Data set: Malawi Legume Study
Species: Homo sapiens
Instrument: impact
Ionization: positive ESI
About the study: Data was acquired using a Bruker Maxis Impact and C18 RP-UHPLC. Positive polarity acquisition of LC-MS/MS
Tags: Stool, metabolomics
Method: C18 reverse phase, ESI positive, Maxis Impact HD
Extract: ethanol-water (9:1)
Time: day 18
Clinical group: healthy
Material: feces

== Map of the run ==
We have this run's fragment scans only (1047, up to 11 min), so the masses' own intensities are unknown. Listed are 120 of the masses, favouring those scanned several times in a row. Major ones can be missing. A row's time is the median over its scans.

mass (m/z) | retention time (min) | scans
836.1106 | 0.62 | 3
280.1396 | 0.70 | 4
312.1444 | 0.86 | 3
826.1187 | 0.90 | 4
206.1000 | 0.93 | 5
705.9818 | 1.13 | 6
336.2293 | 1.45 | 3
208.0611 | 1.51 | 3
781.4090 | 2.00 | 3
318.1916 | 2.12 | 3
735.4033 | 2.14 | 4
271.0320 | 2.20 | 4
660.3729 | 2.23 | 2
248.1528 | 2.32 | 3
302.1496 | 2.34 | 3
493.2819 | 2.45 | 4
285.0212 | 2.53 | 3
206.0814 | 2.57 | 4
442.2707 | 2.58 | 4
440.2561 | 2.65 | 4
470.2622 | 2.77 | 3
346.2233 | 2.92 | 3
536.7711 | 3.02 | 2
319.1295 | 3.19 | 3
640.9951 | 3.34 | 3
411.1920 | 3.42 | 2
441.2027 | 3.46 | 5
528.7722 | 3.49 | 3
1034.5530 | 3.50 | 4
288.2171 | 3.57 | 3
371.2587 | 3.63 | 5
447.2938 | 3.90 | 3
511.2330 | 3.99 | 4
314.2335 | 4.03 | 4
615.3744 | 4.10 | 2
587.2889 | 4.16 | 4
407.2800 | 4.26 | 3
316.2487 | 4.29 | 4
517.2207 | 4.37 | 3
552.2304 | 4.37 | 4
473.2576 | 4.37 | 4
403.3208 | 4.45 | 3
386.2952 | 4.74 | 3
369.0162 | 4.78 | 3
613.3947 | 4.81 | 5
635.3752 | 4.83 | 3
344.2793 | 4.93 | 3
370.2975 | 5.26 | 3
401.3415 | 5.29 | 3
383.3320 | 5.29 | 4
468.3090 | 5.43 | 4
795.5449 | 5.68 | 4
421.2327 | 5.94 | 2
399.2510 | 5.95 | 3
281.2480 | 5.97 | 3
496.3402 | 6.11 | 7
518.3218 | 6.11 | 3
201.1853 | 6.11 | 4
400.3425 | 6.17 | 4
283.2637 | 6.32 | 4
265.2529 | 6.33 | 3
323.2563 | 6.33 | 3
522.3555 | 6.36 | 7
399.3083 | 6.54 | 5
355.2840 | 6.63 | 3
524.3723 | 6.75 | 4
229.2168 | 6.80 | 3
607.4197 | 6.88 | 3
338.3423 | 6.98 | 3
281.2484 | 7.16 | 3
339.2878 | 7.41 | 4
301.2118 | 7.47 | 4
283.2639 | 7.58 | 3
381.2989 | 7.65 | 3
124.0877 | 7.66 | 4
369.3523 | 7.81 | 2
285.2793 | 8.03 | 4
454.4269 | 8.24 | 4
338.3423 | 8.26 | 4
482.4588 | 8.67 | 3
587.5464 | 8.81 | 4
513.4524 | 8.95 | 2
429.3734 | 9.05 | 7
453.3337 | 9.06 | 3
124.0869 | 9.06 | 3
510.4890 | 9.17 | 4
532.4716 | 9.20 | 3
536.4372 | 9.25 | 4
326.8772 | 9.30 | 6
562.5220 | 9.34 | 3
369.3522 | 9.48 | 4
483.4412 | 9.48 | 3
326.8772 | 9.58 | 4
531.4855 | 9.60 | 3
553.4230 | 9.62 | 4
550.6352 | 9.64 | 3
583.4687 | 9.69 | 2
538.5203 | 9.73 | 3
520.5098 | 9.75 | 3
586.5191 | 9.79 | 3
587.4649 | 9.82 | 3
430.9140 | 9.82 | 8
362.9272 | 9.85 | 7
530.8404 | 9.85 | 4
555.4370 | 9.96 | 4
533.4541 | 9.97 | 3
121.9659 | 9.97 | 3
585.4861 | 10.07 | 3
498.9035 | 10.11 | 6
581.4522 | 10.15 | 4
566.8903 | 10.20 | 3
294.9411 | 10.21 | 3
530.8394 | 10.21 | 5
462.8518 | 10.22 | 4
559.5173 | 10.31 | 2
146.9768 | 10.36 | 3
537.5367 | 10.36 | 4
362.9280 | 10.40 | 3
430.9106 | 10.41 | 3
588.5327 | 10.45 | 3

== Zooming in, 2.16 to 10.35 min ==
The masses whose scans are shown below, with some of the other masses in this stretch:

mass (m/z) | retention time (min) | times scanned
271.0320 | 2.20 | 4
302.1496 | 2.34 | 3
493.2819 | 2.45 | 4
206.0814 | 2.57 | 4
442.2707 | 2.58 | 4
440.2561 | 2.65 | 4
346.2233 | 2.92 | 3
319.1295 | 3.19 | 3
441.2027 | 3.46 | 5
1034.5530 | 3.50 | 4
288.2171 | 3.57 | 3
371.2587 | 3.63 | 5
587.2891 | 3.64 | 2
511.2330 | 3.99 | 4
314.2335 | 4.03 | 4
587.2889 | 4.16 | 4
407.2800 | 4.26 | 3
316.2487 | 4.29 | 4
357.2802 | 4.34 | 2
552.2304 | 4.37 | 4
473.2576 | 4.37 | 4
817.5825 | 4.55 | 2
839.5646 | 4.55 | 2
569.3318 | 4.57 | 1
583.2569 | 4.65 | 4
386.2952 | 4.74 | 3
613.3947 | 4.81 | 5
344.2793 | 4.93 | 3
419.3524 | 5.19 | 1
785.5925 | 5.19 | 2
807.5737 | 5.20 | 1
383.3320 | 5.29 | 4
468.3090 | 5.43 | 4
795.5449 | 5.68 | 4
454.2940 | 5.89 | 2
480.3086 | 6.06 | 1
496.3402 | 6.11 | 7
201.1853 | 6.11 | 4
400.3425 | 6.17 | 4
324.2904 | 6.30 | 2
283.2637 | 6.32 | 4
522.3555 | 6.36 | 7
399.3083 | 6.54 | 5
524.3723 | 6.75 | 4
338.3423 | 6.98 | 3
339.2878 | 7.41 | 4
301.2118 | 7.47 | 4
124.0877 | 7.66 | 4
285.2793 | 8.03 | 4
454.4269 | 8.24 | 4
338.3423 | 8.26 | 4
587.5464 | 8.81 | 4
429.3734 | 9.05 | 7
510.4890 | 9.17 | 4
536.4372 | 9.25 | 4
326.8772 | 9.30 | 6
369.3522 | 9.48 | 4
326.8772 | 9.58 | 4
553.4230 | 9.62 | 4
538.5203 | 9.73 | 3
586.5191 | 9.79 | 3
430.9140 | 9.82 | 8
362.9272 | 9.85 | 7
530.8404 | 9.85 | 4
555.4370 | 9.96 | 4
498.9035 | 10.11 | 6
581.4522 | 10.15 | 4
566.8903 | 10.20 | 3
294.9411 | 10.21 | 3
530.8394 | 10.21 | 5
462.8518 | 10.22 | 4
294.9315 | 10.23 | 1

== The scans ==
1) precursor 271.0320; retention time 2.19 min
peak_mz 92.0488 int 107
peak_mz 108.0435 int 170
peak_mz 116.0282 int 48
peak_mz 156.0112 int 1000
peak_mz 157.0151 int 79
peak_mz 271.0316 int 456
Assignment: [M+H]+ of sulfamethizole (C9H10N4O2S2); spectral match. Cc1nnc(NS(=O)(=O)c2ccc(N)cc2)s1. Class: Benzene and substituted derivatives.
Peaks: 271.0316 = C9H11N4O2S2+ precursor; 156.0112 = C6H6NO2S+ (piece *S(=O)(=O)c1ccc(N)cc1); 116.0282 = C3H6N3S+; 108.0435 = C6H6NO+; 92.0488 = C6H6N+ (piece *c1ccc(N)cc1)

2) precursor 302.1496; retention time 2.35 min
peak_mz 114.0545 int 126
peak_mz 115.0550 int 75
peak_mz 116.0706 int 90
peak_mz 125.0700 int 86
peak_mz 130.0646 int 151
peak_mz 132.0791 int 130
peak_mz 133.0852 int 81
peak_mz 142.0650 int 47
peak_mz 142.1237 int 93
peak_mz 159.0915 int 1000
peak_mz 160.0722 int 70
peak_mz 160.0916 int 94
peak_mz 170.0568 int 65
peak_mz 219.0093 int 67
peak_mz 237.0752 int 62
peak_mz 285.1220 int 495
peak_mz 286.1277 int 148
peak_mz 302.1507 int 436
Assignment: [M+H]+ of C16H19N3O3: trp-pro, NC(Cc1c[nH]c2ccccc12)C(=O)N1CCCC1C(=O)O, or an isomer much like it. Likely class: Carboxylic acids and derivatives.
Peaks: 302.1507 = C16H20N3O3+ precursor; 285.1220 = C16H17N2O3+ (loss of NH3); 170.0568 = C6H8N3O3+; 160.0722 = C5H10N3O3+; 159.0915 = C10H11N2+; 142.1237 = C8H16NO+; 142.0650 = C10H8N+; 130.0646 = C9H8N+; 125.0700 = C6H9N2O+; 116.0706 = C5H10NO2+; 115.0550 = C9H7+; 114.0545 = C5H8NO2+

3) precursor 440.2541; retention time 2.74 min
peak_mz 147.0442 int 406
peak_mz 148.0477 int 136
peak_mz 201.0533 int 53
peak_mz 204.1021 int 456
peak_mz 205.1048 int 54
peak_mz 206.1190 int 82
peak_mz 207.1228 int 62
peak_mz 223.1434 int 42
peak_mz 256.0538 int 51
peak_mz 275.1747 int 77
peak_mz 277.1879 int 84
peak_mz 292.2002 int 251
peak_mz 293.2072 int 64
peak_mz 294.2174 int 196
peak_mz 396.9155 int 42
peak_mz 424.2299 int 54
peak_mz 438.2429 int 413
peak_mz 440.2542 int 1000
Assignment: C25H34N3O4+; most likely C25H33N3O4 as [M+H]+. No structure assigned.
Peaks: 440.2542 = C25H34N3O4+ precursor; 294.2174 = C16H28N3O2+; 292.2002 = C16H26N3O2+; 275.1747 = C16H23N2O2+; 223.1434 = C12H19N2O2+; 206.1190 = C12H16NO2+; 204.1021 = C12H14NO2+; 147.0442 = C9H7O2+

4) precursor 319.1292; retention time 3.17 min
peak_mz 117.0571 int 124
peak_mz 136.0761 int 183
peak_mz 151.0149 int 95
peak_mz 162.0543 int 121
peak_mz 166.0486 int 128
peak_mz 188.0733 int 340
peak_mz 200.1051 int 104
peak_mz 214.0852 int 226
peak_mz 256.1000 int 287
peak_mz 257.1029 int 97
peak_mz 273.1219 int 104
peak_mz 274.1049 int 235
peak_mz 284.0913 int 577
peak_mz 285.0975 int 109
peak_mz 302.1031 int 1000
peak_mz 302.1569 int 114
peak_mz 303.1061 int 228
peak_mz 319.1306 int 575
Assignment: The ion is C16H19N2O5+.
Peaks: 319.1306 = C16H19N2O5+ precursor; 302.1031 = C16H16NO5+ (loss of NH3); 284.0913 = C16H14NO4+ (loss of H2O + NH3); 273.1219 = C15H17N2O3+ (loss of CH2O2); 214.0852 = C13H12NO2+; 166.0486 = C8H8NO3+; 162.0543 = C9H8NO2+; 136.0761 = C8H10NO+

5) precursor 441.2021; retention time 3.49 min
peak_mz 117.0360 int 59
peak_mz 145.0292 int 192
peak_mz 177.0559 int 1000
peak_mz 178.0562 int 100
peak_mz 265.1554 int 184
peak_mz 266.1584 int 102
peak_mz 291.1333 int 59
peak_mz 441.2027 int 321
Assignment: C24H28N2O6, [M+H]+: Diferuloyl putrescine or an isomer (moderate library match). COc1cc(C=CC(=O)NCCCCNC(=O)C=Cc2ccc(O)c(OC)c2)ccc1O. Class: Benzenoids > Phenols.
Peaks: 441.2027 = C24H29N2O6+ precursor; 291.1333 = C15H19N2O4+; 265.1554 = C14H21N2O3+; 177.0559 = C10H9O3+; 145.0292 = C9H5O2+

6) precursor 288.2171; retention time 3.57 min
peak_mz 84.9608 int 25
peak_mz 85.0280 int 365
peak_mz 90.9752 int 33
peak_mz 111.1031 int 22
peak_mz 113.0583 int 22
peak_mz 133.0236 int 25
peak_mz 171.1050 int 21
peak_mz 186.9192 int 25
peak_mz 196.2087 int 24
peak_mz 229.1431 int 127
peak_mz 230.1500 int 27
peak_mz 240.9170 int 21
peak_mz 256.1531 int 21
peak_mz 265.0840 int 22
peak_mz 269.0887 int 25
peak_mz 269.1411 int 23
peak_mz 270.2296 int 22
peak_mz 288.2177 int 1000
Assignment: The ion is C15H30NO4+. Likely class: Fatty Acyls.
Peaks: 288.2177 = C15H30NO4+ precursor; 229.1431 = C12H21O4+ (loss of C3H9N); 85.0280 = C4H5O2+

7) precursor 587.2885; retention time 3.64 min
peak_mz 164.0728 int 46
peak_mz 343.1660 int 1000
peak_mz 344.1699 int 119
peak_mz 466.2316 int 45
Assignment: C33H39N4O6+; most likely C33H38N4O6 as [M+H]+. No structure assigned. Likely class: Tetrapyrroles and derivatives.
Structure candidates for C33H38N4O6 [M+H]+, most likely first: C=CC1=C(C)C(Cc2[nH]c(C=C3N=C(CC4NC(=O)C(C)=C4C=C)C(C)=C3CCC(=O)O)c(CCC(=O)O)c2C)NC1=O (in silico) 13%; other 87%
Peaks: 466.2316 = C26H32N3O5+; 343.1660 = C19H23N2O4+

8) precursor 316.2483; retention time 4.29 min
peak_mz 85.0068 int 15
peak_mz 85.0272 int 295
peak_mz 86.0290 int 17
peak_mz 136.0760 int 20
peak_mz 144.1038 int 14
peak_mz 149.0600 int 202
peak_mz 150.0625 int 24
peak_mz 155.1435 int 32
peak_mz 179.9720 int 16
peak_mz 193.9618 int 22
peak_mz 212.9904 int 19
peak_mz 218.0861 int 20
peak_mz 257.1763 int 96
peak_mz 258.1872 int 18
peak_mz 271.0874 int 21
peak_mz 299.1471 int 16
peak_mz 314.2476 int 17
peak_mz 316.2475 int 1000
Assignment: The ion is C17H34NO4+. Likely class: Fatty Acyls.
Peaks: 316.2475 = C17H34NO4+ precursor; 257.1763 = C14H25O4+ (loss of C3H9N); 155.1435 = C10H19O+; 149.0600 = C9H9O2+; 136.0760 = C8H10NO+; 85.0272 = C4H5O2+

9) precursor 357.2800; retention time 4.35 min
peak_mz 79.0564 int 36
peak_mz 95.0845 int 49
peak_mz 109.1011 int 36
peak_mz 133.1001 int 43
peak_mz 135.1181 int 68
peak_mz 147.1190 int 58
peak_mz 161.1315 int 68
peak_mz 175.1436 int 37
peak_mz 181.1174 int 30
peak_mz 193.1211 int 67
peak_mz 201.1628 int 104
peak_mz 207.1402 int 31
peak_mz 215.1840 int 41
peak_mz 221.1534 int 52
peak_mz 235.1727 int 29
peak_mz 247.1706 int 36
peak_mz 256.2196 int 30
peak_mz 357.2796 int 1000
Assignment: The ion is C24H37O2+. Likely class: Steroids and steroid derivatives.
Peaks: 357.2796 = C24H37O2+ precursor; 247.1706 = C16H23O2+; 221.1534 = C14H21O2+; 201.1628 = C15H21+; 193.1211 = C12H17O2+; 161.1315 = C12H17+; 135.1181 = C10H15+; 133.1001 = C10H13+; 109.1011 = C8H13+; 95.0845 = C7H11+

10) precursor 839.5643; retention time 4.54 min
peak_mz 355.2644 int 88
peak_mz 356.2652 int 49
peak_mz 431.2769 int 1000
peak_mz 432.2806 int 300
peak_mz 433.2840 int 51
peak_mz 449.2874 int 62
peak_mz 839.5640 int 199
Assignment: The ion is C48H80NaO10+. Likely class: Steroids and steroid derivatives.
Peaks: 355.2644 = C24H35O2+

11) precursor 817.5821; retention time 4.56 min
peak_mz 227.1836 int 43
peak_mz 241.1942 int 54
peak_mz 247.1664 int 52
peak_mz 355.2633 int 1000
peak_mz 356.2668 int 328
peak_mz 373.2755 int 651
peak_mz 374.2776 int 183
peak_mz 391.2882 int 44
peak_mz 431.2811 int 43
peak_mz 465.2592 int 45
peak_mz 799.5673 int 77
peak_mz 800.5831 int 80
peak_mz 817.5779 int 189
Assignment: The ion is C48H81O10+. Likely class: Steroids and steroid derivatives.
Peaks: 817.5779 = C48H81O10+ precursor; 799.5673 = C48H79O9+ (loss of H2O); 431.2811 = C26H39O5+; 373.2755 = C24H37O3+; 355.2633 = C24H35O2+; 241.1942 = C18H25+

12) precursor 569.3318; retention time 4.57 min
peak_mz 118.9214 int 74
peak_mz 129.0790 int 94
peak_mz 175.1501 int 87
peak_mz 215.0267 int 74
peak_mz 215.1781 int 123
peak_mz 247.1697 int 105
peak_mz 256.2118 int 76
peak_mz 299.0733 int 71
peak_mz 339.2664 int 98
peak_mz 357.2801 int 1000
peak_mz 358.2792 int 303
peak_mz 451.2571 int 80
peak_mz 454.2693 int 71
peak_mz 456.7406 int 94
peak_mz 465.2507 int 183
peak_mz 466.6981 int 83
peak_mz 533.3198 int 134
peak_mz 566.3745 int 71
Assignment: The ion is C30H49O10+. Likely class: Steroids and steroid derivatives.
Peaks: 465.2507 = C25H37O8+; 451.2571 = C21H39O10+; 357.2801 = C24H37O2+; 339.2664 = C24H35O+; 247.1697 = C16H23O2+; 215.1781 = C16H23+

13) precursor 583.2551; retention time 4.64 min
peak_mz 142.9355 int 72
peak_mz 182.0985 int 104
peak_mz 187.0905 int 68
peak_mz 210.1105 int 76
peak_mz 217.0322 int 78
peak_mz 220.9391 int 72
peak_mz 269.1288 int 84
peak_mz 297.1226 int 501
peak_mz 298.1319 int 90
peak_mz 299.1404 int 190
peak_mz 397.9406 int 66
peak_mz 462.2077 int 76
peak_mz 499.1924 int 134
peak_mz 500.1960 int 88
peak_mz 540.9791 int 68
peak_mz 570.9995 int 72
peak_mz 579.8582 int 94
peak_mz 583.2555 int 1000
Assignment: The ion is C33H35N4O6+.
Peaks: 583.2555 = C33H35N4O6+ precursor; 500.1960 = C32H26N3O3+; 462.2077 = C31H28NO3+; 299.1404 = C17H19N2O3+; 297.1226 = C17H17N2O3+; 269.1288 = C16H17N2O2+

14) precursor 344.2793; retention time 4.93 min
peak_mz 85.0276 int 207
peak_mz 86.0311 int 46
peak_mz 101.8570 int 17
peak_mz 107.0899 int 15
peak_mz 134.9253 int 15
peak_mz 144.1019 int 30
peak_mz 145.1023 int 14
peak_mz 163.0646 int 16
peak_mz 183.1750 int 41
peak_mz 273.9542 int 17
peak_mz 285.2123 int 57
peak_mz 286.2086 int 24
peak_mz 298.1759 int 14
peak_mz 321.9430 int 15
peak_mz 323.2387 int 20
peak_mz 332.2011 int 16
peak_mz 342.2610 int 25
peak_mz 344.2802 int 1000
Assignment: The ion is C19H38NO4+. Likely class: Fatty Acyls.
Peaks: 344.2802 = C19H38NO4+ precursor; 183.1750 = C12H23O+; 144.1019 = C7H14NO2+; 85.0276 = C4H5O2+

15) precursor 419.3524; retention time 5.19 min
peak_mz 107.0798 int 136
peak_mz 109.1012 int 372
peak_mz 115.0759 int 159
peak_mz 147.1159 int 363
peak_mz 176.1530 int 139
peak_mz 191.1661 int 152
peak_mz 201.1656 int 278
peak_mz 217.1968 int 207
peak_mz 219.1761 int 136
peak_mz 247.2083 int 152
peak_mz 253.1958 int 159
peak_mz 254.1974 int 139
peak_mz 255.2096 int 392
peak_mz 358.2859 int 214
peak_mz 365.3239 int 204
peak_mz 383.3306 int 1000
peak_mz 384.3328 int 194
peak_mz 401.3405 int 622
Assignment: The ion is C27H47O3+. Likely class: Steroids and steroid derivatives.
Structure candidates for C27H46O3 [M+H]+, most likely first: 20,22-dihydroxycholesterol, CC(C)CCC(O)C(C)(O)C1CCC2C3CC=C4CC(O)CCC4(C)C3CCC21C 34%; CC(C)=CCCC(C)C1CCC2C3C(O)CC4CC(O)CCC4(C)C3CC(O)C12C 14%; 7alpha,12alpha-dihydroxy-5beta-cholestan-3-one, CC(C)CCCC(C)C1CCC2C3C(O)CC4CC(=O)CCC4(C)C3CC(O)C12C 10%; 24S,25-dihydroxycholesterol, CC(CCC(O)C(C)(C)O)C1CCC2C3CC=C4CC(O)CCC4(C)C3CCC12C 6%; other 36%
Peaks: 401.3405 = C27H45O2+ (loss of H2O); 383.3306 = C27H43O+ (loss of 2 H2O); 219.1761 = C15H23O+; 217.1968 = C16H25+; 147.1159 = C11H15+; 115.0759 = C6H11O2+; 109.1012 = C8H13+

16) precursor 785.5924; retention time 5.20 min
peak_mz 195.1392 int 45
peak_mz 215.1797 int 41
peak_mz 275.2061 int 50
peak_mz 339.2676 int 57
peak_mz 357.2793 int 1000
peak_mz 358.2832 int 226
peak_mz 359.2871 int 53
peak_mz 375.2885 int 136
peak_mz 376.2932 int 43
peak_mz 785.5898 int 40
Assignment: The ion is C48H81O8+. Likely class: Steroids and steroid derivatives.
Peaks: 785.5898 = C48H81O8+ precursor; 375.2885 = C24H39O3+; 357.2793 = C24H37O2+; 339.2676 = C24H35O+; 215.1797 = C16H23+; 195.1392 = C12H19O2+

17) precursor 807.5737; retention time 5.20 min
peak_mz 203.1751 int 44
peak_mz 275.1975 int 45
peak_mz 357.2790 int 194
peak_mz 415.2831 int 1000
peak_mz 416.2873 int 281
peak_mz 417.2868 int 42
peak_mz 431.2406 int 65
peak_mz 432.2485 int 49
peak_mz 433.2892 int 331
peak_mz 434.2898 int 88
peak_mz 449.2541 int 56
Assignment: The ion is C48H80NaO8+. Likely class: Steroids and steroid derivatives.
Peaks: 275.1975 = C16H28NaO2+

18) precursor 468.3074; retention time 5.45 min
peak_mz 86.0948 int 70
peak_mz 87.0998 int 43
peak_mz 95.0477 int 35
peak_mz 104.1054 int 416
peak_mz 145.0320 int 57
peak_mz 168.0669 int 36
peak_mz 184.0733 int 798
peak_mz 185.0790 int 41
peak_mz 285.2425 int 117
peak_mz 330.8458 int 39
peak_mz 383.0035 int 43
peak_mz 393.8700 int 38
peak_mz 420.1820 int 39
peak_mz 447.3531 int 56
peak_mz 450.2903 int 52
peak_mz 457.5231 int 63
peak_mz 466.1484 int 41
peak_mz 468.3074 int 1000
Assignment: The ion is C22H47NO7P+. Likely class: Glycerophospholipids.
Peaks: 468.3074 = C22H47NO7P+ precursor; 285.2425 = C17H33O3+; 184.0733 = C5H15NO4P+; 168.0669 = C8H10NO3+

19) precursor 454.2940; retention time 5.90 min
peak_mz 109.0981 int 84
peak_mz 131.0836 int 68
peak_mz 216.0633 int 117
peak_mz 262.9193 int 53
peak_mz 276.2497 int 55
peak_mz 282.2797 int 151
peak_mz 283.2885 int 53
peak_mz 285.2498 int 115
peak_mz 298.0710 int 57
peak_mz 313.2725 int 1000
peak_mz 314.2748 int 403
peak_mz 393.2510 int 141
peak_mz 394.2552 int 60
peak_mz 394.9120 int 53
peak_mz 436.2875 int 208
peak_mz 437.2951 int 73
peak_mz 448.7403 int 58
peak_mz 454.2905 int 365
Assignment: Level 3: LPE 16:0 | C21H44NO7P | [M+H]+.
Peaks: 454.2905 = C21H45NO7P+ precursor; 313.2725 = C19H37O3+; 282.2797 = C18H36NO+; 216.0633 = C5H15NO6P+

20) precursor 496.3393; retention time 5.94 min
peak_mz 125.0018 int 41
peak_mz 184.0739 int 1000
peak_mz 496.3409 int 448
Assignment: The ion is C24H51NO7P+. Likely class: Glycerophospholipids.
Peaks: 496.3409 = C24H51NO7P+ precursor; 184.0739 = C5H15NO4P+

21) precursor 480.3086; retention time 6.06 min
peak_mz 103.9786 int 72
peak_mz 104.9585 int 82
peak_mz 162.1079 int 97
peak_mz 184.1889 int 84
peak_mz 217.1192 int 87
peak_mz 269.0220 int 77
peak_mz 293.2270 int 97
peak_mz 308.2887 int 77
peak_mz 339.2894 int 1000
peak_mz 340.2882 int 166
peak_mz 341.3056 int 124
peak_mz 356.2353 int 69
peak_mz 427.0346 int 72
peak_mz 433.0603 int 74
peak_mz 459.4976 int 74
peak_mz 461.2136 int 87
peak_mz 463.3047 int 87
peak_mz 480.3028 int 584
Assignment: Level 3: LPE 18:1 | C23H46NO7P | [M+H]+. Double-bond position and branching are not determined.
Peaks: 480.3028 = C23H47NO7P+ precursor; 341.3056 = C21H41O3+; 339.2894 = C21H39O3+

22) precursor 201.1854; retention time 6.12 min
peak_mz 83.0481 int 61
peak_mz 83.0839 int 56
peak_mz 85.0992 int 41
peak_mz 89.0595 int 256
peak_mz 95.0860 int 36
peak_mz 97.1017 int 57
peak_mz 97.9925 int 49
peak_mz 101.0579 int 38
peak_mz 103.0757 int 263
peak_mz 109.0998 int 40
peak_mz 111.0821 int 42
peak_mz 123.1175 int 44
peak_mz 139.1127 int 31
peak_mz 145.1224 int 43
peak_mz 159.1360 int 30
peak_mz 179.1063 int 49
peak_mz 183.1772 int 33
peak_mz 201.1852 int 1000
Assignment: The ion is C12H25O2+. Likely class: Fatty Acyls.
Structure candidates for C12H24O2 [M+H]+, most likely first: Dodecanoic acid, CCCCCCCCCCCC(=O)O 26%; Methyl undecanoate, CCCCCCCCCCC(=O)OC 9%; other 65%
Peaks: 201.1852 = C12H25O2+ precursor; 145.1224 = C8H17O2+ (loss of C4H8); 139.1127 = C9H15O+; 123.1175 = C9H15+; 103.0757 = C5H11O2+ (loss of C7H14); 97.1017 = C7H13+; 95.0860 = C7H11+; 83.0481 = C5H7O+

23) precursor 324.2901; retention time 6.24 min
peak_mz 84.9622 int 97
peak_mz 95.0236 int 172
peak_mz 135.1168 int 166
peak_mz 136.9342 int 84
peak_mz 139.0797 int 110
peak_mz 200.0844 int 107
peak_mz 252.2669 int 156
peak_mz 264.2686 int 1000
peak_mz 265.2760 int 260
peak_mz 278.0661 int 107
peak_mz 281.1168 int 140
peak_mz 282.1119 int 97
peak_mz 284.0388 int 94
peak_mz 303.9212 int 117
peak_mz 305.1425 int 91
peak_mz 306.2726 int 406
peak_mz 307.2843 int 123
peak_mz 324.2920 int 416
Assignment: The ion is C20H38NO2+.
Peaks: 324.2920 = C20H38NO2+ precursor; 264.2686 = C18H34N+ (loss of C2H4O2); 252.2669 = C17H34N+ (loss of C3H4O2); 135.1168 = C10H15+

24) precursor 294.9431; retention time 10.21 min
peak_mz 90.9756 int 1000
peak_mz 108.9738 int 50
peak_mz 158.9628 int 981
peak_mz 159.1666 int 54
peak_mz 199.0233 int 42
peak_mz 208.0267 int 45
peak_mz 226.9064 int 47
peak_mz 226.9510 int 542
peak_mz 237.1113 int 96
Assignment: Probably not a sample metabolite as such: salt cluster ion, C4O4F6Na3+.

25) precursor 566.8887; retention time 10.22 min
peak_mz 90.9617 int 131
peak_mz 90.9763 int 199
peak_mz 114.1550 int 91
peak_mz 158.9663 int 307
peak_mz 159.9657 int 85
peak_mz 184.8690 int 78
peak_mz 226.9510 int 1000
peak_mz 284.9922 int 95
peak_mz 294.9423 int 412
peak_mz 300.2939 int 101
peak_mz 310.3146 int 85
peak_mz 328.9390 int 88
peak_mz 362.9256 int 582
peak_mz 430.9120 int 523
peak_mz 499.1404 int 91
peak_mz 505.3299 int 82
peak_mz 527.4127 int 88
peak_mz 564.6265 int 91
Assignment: Likely salt cluster ion. This scan alone may not settle the call.

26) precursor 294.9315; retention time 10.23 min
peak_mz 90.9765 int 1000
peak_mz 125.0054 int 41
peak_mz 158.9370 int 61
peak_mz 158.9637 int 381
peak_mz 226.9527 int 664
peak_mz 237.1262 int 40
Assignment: Likely inorganic or metal-containing ion.

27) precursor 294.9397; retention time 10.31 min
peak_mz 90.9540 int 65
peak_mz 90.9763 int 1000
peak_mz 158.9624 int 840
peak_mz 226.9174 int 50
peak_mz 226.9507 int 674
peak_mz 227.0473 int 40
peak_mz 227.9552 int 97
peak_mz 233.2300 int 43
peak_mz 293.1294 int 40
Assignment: Likely salt cluster ion.

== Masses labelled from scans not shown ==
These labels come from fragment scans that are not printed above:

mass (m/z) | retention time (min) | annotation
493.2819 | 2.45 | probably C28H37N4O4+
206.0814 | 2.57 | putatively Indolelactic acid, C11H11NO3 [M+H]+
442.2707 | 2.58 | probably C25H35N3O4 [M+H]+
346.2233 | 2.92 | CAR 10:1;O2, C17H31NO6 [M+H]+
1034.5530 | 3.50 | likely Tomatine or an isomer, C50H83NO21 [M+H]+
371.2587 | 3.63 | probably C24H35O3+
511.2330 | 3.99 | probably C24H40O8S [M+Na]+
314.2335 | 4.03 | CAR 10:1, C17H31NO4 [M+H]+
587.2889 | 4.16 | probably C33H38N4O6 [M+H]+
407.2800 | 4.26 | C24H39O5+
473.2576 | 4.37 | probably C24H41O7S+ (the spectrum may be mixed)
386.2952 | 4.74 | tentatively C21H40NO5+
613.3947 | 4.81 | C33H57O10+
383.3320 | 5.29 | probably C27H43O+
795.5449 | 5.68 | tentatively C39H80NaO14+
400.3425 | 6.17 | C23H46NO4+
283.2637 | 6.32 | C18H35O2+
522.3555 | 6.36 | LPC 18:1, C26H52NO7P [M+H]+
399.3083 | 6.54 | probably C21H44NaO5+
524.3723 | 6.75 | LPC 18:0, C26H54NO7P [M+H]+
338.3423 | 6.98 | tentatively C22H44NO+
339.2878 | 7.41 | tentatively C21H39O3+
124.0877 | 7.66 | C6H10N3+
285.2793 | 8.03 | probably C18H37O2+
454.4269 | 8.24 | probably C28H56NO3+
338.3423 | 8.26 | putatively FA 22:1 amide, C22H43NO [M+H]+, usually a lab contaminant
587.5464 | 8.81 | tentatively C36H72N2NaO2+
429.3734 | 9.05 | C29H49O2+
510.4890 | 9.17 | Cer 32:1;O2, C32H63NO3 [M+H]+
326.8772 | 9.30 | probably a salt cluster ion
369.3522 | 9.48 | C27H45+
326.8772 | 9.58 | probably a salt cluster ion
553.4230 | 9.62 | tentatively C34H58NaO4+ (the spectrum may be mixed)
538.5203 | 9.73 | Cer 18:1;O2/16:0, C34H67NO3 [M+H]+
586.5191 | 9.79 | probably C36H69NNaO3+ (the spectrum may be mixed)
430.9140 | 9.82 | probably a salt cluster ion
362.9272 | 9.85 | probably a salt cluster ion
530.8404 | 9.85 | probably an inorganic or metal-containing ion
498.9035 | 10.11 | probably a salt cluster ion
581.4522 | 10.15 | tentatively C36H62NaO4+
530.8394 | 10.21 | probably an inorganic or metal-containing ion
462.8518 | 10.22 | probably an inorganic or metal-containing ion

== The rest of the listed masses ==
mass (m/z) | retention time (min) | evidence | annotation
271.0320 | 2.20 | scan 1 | putatively sulfamethizole, C9H10N4O2S2 [M+H]+, often an added standard
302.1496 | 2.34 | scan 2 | trp-pro or an isomer, C16H19N3O3 [M+H]+
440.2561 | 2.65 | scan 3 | probably C25H33N3O4 [M+H]+
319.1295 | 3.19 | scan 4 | C16H19N2O5+
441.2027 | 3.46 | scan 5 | tentatively Diferuloyl putrescine or an isomer, C24H28N2O6 [M+H]+
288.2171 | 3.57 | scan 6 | C15H30NO4+
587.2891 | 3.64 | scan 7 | probably C33H38N4O6 [M+H]+
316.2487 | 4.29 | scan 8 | C17H34NO4+
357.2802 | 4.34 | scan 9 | C24H37O2+
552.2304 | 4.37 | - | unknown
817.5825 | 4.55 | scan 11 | C48H81O10+
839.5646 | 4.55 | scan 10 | C48H80NaO10+
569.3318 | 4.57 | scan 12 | C30H49O10+
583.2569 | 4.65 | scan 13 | C33H35N4O6+
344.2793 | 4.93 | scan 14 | C19H38NO4+
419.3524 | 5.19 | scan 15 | C27H47O3+
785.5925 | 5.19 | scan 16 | C48H81O8+
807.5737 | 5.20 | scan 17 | C48H80NaO8+
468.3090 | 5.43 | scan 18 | C22H47NO7P+
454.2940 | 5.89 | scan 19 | LPE 16:0, C21H44NO7P [M+H]+
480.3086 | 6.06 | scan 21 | LPE 18:1, C23H46NO7P [M+H]+
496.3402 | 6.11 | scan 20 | C24H51NO7P+
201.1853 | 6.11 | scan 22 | C12H25O2+
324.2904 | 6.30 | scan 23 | C20H38NO2+
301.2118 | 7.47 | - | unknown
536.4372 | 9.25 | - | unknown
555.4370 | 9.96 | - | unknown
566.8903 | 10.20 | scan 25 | probably a salt cluster ion
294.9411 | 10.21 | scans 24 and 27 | probably a salt cluster ion
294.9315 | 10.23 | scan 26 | probably an inorganic or metal-containing ion